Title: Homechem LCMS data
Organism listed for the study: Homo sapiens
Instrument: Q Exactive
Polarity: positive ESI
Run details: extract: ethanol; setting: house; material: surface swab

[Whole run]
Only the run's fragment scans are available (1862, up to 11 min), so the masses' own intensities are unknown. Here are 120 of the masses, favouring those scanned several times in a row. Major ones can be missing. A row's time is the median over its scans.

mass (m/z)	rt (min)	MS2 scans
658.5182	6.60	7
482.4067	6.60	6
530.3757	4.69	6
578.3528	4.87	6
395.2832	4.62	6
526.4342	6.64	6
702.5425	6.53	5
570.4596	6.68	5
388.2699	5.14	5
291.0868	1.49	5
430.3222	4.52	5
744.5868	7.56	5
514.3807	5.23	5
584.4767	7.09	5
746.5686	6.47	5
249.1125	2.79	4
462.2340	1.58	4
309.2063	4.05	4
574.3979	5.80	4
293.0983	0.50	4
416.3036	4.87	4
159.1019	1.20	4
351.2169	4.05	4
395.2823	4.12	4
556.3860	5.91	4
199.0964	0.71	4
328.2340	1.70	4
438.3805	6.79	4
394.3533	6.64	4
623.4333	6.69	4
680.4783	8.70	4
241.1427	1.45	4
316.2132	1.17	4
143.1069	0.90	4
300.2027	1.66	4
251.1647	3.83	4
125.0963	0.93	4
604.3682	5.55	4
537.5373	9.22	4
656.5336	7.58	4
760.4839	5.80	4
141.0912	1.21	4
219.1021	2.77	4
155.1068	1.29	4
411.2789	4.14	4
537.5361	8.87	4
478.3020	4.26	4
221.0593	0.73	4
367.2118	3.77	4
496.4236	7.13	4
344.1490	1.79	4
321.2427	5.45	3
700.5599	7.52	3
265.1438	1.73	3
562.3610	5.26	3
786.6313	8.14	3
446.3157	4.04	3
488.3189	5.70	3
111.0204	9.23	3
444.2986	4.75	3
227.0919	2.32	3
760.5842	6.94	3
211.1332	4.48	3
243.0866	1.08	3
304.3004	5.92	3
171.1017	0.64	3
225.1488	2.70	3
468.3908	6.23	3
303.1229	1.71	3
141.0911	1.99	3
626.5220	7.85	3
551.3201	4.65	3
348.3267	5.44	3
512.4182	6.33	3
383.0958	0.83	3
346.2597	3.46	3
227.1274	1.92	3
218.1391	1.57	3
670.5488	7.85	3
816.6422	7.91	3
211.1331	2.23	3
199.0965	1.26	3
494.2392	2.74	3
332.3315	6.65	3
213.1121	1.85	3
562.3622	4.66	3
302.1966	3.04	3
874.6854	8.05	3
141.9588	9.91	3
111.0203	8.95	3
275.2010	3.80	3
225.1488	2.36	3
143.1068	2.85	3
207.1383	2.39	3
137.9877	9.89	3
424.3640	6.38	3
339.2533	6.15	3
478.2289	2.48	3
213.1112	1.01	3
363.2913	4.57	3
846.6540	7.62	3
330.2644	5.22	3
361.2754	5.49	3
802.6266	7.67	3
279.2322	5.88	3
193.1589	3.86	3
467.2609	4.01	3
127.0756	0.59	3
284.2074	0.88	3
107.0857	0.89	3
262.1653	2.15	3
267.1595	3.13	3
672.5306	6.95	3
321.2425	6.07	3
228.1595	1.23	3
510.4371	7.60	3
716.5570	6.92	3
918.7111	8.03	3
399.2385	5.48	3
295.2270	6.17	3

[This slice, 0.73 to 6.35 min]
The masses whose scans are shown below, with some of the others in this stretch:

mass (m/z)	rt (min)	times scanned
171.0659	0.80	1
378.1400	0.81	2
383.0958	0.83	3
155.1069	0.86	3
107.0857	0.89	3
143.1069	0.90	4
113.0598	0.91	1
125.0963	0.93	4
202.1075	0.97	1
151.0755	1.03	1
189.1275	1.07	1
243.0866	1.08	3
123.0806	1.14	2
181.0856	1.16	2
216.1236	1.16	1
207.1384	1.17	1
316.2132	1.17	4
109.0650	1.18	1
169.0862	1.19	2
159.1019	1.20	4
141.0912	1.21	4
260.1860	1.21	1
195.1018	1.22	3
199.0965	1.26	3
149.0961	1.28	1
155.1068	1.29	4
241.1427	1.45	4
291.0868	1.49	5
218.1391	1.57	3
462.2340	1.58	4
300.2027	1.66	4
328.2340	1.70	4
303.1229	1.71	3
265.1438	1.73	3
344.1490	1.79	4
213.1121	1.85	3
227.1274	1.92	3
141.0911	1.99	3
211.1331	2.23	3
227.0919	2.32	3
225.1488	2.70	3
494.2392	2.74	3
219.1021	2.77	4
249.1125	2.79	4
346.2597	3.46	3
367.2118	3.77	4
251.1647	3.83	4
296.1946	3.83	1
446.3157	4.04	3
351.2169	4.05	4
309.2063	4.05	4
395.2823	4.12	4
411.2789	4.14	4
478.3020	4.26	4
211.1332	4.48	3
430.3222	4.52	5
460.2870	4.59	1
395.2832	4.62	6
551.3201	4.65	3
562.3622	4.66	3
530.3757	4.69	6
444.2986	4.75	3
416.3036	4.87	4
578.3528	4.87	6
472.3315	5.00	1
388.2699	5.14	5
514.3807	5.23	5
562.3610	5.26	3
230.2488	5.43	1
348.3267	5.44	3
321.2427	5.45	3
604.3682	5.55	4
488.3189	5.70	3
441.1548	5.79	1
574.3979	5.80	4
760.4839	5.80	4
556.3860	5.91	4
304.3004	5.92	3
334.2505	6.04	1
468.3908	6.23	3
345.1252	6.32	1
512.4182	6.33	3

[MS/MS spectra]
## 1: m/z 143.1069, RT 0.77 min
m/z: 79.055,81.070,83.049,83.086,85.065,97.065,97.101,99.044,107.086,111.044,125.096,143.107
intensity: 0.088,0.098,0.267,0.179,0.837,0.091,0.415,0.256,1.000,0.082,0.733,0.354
Assigned product ions: 107.086 C8H11+, 85.065 C5H9O+. C8H15O2+; most likely C8H14O2 as [M+H]+. No structure assigned.

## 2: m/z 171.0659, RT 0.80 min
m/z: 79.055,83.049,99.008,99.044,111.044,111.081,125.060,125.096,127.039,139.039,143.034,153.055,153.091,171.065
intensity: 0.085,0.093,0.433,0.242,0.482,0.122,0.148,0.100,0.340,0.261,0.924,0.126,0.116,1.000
The ion is C8H11O4+.

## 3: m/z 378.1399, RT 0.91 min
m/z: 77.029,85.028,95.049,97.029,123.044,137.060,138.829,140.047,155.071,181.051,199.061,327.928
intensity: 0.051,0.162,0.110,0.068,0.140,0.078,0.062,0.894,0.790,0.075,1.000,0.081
Assigned ions: 199.061 C9H11O5+, 155.071 C8H11O3+, 85.028 C4H5O2+. Glucosyringic acid, COc1cc(C(=O)O)cc(OC)c1OC1OC(CO)C(O)C(O)C1O or a close isomer (C15H20O10, [M+NH4]+). Class: Tannins.
Possible structures for C15H20O10 [M+NH4]+ (probability): Glucosyringic acid, COc1cc(C(=O)O)cc(OC)c1OC1OC(CO)C(O)C(O)C1O: 0.40; Benzoic acid + 1O, 2MeO, O-Hex, COc1cc(C(=O)OC2OC(CO)C(O)C(O)C2O)cc(OC)c1O: 0.12; not listed: 0.48

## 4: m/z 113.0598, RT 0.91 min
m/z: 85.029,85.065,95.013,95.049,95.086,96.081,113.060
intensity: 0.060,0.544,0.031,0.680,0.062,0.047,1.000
C6H9O2+; most likely C6H8O2 as [M+H]+. No structure assigned.
Possible structures for C6H8O2 [M+H]+ (probability): 3-Methyl-1,2-cyclopentanedione, CC1CCC(=O)C1=O: 0.13; 4-methyl-2-oxopent-3-enal, CC(C)=CC(=O)C=O: 0.06; 2-methylpent-2-enedial, CC(C=O)=CCC=O: 0.03; not listed: 0.78

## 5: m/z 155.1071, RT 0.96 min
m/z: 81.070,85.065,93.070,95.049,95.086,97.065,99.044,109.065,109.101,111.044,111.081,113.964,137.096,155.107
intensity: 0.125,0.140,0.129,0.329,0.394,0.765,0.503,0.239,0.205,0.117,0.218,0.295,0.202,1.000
C9H15O2+; most likely C9H14O2 as [M+H]+. No structure assigned.

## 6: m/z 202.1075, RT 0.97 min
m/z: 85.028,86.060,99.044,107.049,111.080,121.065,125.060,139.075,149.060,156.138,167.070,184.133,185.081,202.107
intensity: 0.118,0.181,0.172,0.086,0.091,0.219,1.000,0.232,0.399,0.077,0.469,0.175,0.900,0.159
The ion is C9H16NO4+.

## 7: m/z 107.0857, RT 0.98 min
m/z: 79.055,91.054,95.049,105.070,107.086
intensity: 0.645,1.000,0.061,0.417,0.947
This mass peaks at the same time as that of scan 1, and together they fit one molecule, C8H14O2, as [M+H]+ there and [M+H-2H2O]+ here. So this ion is probably C8H11+.
Possible structures for C8H12O [M+H-H2O]+ (probability): 2,5-dimethylcyclohexa-2,4-dien-1-ol, CC1=CC=C(C)C(O)C1: 0.07; 1,5-dimethylcyclohexa-2,4-dien-1-ol, CC1=CC=CC(C)(O)C1: 0.06; 1,4-dimethylcyclohexa-2,4-dien-1-ol, CC1=CCC(C)(O)C=C1: 0.05; not listed: 0.82

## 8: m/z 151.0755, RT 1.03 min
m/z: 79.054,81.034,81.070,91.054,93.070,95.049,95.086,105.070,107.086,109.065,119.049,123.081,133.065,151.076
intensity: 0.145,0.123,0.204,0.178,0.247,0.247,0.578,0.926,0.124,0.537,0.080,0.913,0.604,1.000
Assigned ions: 133.065 C9H9O+, 109.065 C7H9O+, 105.070 C8H9+, 95.086 C7H11+, 95.049 C6H7O+, 93.070 C7H9+. The ion is C9H11O2+.

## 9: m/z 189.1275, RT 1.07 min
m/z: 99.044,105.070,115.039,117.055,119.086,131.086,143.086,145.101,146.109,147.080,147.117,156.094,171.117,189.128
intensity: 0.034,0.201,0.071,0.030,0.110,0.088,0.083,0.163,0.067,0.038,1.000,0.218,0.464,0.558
The ion is C13H17O+.

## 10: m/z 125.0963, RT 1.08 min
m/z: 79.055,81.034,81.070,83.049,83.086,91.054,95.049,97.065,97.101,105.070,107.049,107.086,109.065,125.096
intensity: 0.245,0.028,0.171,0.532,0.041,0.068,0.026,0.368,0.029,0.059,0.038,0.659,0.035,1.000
This mass peaks at the same time as that of scan 1, and the two masses fit one molecule, C8H14O2, as [M+H]+ there and [M+H-H2O]+ here. That would make the ion C8H13O+.

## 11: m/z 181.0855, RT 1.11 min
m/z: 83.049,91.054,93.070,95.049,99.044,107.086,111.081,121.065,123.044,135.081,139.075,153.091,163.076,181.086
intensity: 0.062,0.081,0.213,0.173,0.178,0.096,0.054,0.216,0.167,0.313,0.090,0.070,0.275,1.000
The ion is C10H13O3+.

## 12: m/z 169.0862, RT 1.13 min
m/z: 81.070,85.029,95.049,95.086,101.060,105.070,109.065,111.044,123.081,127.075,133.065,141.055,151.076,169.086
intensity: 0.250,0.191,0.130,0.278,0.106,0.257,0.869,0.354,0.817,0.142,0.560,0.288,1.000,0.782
Peaks explained: 151.076 C9H11O2+, 109.065 C7H9O+. The ion is C9H13O3+.

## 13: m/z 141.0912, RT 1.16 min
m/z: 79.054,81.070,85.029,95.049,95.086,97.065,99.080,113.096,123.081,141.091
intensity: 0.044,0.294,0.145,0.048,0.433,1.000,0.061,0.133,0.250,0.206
Assigned product ions: 97.065 C6H9O+, 95.086 C7H11+, 81.070 C6H9+. The ion is C8H13O2+.

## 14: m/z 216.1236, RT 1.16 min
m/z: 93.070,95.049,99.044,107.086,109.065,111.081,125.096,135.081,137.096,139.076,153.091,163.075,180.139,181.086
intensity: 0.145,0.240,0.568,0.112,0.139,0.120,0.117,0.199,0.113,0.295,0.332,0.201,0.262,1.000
The ion is C10H18NO4+.

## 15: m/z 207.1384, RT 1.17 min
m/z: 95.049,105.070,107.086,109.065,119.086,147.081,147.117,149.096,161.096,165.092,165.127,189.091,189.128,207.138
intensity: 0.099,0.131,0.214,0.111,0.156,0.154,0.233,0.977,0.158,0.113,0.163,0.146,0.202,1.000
Assigned product ions: 189.128 C13H17O+, 149.096 C10H13O+, 147.117 C11H15+, 107.086 C8H11+. C13H19O2+; most likely C13H18O2 as [M+H]+. No structure assigned.

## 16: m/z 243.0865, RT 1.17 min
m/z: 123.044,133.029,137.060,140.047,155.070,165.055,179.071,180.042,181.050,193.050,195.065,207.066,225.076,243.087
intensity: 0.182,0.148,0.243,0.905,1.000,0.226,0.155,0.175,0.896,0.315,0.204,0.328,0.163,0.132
C11H15O6+; most likely C11H14O6 as [M+H]+. No structure assigned.
Possible structures for C11H14O6 [M+H]+ (probability): 2,3-dihydroxy-1-(4-hydroxy-3,5-dimethoxyphenyl)propan-1-one, COc1cc(C(=O)C(O)CO)cc(OC)c1O: 0.48; methyl 2-hydroxy-2-(4-hydroxy-3,5-dimethoxyphenyl)acetate, COC(=O)C(O)c1cc(OC)c(O)c(OC)c1: 0.04; not listed: 0.48

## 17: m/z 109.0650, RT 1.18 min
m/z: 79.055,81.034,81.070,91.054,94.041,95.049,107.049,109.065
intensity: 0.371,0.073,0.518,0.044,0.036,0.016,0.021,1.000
Peaks explained: 91.054 C7H7+, 81.070 C6H9+, 81.034 C5H5O+, 79.055 C6H7+. The ion is C7H9O+.

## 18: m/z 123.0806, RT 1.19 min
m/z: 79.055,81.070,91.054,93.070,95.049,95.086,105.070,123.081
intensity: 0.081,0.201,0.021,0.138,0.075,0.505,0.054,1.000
Fragments: 95.086 C7H11+, 93.070 C7H9+, 81.070 C6H9+. The ion is C8H11O+.

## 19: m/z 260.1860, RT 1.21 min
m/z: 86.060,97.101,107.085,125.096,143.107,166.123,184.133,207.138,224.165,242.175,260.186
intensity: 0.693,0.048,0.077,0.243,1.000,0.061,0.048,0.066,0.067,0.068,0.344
The ion is C13H26NO4+.

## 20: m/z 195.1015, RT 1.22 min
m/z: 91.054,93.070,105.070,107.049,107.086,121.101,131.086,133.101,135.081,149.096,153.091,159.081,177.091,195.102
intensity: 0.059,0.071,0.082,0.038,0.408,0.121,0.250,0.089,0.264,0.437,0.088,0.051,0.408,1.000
Assigned product ions: 177.091 C11H13O2+, 153.091 C9H13O2+, 149.096 C10H13O+, 133.101 C10H13+, 131.086 C10H11+, 107.086 C8H11+. The ion is C11H15O3+.

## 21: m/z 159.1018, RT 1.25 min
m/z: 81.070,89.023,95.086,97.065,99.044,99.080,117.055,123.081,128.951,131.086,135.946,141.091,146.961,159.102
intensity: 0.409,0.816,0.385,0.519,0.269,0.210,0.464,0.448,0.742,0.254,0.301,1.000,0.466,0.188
Assigned product ions: 141.091 C8H13O2+, 117.055 C5H9O3+, 97.065 C6H9O+, 89.023 C3H5O3+. The ion is C8H15O3+.

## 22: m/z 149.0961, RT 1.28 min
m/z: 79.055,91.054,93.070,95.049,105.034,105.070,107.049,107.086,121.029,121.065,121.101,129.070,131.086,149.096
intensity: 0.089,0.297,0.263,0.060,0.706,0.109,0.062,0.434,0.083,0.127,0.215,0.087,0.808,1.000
Assigned product ions: 131.086 C10H11+, 105.034 C7H5O+. The ion is C10H13O+.

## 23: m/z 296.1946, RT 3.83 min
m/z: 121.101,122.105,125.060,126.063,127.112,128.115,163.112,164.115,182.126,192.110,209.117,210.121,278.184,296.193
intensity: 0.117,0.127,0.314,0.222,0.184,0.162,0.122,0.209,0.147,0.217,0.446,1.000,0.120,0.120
Tentative composition C17H27O4+. What was isolated is the M+1 isotope of that ion.

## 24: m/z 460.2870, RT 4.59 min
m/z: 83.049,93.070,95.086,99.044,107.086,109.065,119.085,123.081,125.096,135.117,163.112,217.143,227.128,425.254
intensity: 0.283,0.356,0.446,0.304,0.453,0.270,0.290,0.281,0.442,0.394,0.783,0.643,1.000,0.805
By mass alone: 163.112 C11H15O+, 135.117 C10H15+, 107.086 C8H11+, 95.086 C7H11+, 93.070 C7H9+.

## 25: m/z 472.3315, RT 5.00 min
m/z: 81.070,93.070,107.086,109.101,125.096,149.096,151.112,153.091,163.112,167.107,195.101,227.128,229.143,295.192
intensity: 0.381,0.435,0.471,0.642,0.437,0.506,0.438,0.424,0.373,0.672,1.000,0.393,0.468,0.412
By mass alone: 151.112 C10H15O+, 149.096 C10H13O+, 109.101 C8H13+, 107.086 C8H11+, 93.070 C7H9+.

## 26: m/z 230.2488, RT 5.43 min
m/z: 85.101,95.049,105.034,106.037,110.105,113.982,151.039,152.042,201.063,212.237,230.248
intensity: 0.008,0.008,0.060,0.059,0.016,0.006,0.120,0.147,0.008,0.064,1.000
Mass differences fit H2O to 212.237. By mass alone: 85.101 C6H13+.

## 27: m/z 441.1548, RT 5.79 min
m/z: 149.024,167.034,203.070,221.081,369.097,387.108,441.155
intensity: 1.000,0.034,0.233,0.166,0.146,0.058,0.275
Peaks explained: 387.108 C20H19O8+, 369.097 C20H17O7+, 221.081 C12H13O4+, 203.070 C12H11O3+, 149.024 C8H5O3+. Tentative composition C24H25O8+.

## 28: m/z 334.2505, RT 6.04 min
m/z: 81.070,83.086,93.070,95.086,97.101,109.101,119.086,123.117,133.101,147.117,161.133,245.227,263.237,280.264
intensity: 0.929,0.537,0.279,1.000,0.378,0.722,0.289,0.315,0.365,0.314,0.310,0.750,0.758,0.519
By mass alone: 109.101 C8H13+, 97.101 C7H13+, 95.086 C7H11+, 83.086 C6H11+, 81.070 C6H9+.

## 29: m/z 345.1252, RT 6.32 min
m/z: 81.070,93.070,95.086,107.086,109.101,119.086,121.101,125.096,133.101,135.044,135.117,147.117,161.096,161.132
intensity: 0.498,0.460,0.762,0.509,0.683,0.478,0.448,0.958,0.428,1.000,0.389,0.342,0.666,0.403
Candidate ion formulas, none certain: C19H22O4P+ 0.77; C18H18FN2O4+ 0.09; C20H22ClO3+ 0.08. The first would be C19H21O4P as [M+H]+. By mass alone: 119.086 C9H11+, 109.101 C8H13+, 107.086 C8H11+, 95.086 C7H11+, 81.070 C6H9+.

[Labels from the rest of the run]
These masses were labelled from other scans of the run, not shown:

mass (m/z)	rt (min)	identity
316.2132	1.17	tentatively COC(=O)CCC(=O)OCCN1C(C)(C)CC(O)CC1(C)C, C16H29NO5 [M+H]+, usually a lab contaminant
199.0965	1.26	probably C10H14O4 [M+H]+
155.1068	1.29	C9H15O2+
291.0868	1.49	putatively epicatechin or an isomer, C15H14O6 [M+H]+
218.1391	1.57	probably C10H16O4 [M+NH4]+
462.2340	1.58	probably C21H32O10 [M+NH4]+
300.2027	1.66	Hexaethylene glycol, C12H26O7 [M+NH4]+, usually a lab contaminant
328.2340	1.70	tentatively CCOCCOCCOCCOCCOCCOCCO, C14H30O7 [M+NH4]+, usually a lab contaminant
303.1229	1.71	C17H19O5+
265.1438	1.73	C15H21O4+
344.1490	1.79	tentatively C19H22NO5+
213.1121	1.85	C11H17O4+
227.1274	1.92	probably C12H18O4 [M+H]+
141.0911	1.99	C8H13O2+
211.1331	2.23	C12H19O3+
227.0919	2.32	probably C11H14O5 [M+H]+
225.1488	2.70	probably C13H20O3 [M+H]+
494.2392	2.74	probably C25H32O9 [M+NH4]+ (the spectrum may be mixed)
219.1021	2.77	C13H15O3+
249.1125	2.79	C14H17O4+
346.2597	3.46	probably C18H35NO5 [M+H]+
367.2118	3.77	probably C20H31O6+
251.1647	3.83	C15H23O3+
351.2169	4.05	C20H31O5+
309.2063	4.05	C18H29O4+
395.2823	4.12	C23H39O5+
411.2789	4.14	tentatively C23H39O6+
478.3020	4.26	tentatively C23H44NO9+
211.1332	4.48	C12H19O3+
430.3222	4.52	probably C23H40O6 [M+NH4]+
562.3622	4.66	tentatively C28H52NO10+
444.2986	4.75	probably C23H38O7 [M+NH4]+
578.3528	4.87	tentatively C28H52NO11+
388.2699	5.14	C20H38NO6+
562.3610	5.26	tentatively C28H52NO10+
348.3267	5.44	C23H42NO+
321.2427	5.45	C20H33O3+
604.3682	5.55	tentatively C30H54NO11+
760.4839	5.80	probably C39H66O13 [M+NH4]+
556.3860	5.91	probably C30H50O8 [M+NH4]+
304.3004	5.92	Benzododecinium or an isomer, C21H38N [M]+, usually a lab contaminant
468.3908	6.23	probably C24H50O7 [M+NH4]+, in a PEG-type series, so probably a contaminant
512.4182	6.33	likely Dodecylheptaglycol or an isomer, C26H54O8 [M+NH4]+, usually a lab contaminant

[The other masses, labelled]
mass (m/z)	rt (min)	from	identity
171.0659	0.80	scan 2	C8H11O4+
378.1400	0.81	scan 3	Glucosyringic acid or an isomer, C15H20O10 [M+NH4]+
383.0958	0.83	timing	probably [M+Na]+ of the molecule that gives 378.1400 (Glucosyringic acid or an isomer)
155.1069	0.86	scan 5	probably C9H14O2 [M+H]+
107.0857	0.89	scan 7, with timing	probably [M+H-2H2O]+ of the molecule that gives 143.1069 (C8H14O2)
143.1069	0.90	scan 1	probably C8H14O2 [M+H]+
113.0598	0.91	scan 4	probably C6H8O2 [M+H]+
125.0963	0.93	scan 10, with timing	probably [M+H-H2O]+ of the molecule that gives 143.1069 (C8H14O2)
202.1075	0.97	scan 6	C9H16NO4+
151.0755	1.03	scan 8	C9H11O2+
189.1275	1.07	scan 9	C13H17O+
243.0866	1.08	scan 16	probably C11H14O6 [M+H]+
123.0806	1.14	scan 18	C8H11O+
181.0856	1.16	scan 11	C10H13O3+
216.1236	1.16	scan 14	C10H18NO4+
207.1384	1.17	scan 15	probably C13H18O2 [M+H]+
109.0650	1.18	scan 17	C7H9O+
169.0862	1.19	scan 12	C9H13O3+
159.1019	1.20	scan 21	C8H15O3+
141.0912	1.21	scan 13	C8H13O2+
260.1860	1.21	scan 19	C13H26NO4+
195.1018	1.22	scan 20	C11H15O3+
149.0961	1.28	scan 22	C10H13O+
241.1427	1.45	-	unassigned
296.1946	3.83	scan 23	perhaps an isotope peak of C17H27O4+
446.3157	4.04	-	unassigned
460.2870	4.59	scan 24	unassigned
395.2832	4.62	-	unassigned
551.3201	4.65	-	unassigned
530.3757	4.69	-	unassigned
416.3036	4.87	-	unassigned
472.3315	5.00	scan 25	unassigned
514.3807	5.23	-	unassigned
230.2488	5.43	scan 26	unassigned
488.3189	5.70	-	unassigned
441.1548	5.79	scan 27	tentatively C24H25O8+
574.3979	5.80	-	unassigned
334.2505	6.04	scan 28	unassigned
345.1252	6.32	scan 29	unassigned

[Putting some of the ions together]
- At 0.81 min, 2 masses probably come from one molecule, Glucosyringic acid or an isomer (C15H20O10): 378.1400 [M+NH4]+ and 383.0958 [M+Na]+.
- At 0.90 min, 3 masses probably come from one molecule, C8H14O2: 143.1069 [M+H]+, 125.0963 [M+H-H2O]+ and 107.0857 [M+H-2H2O]+.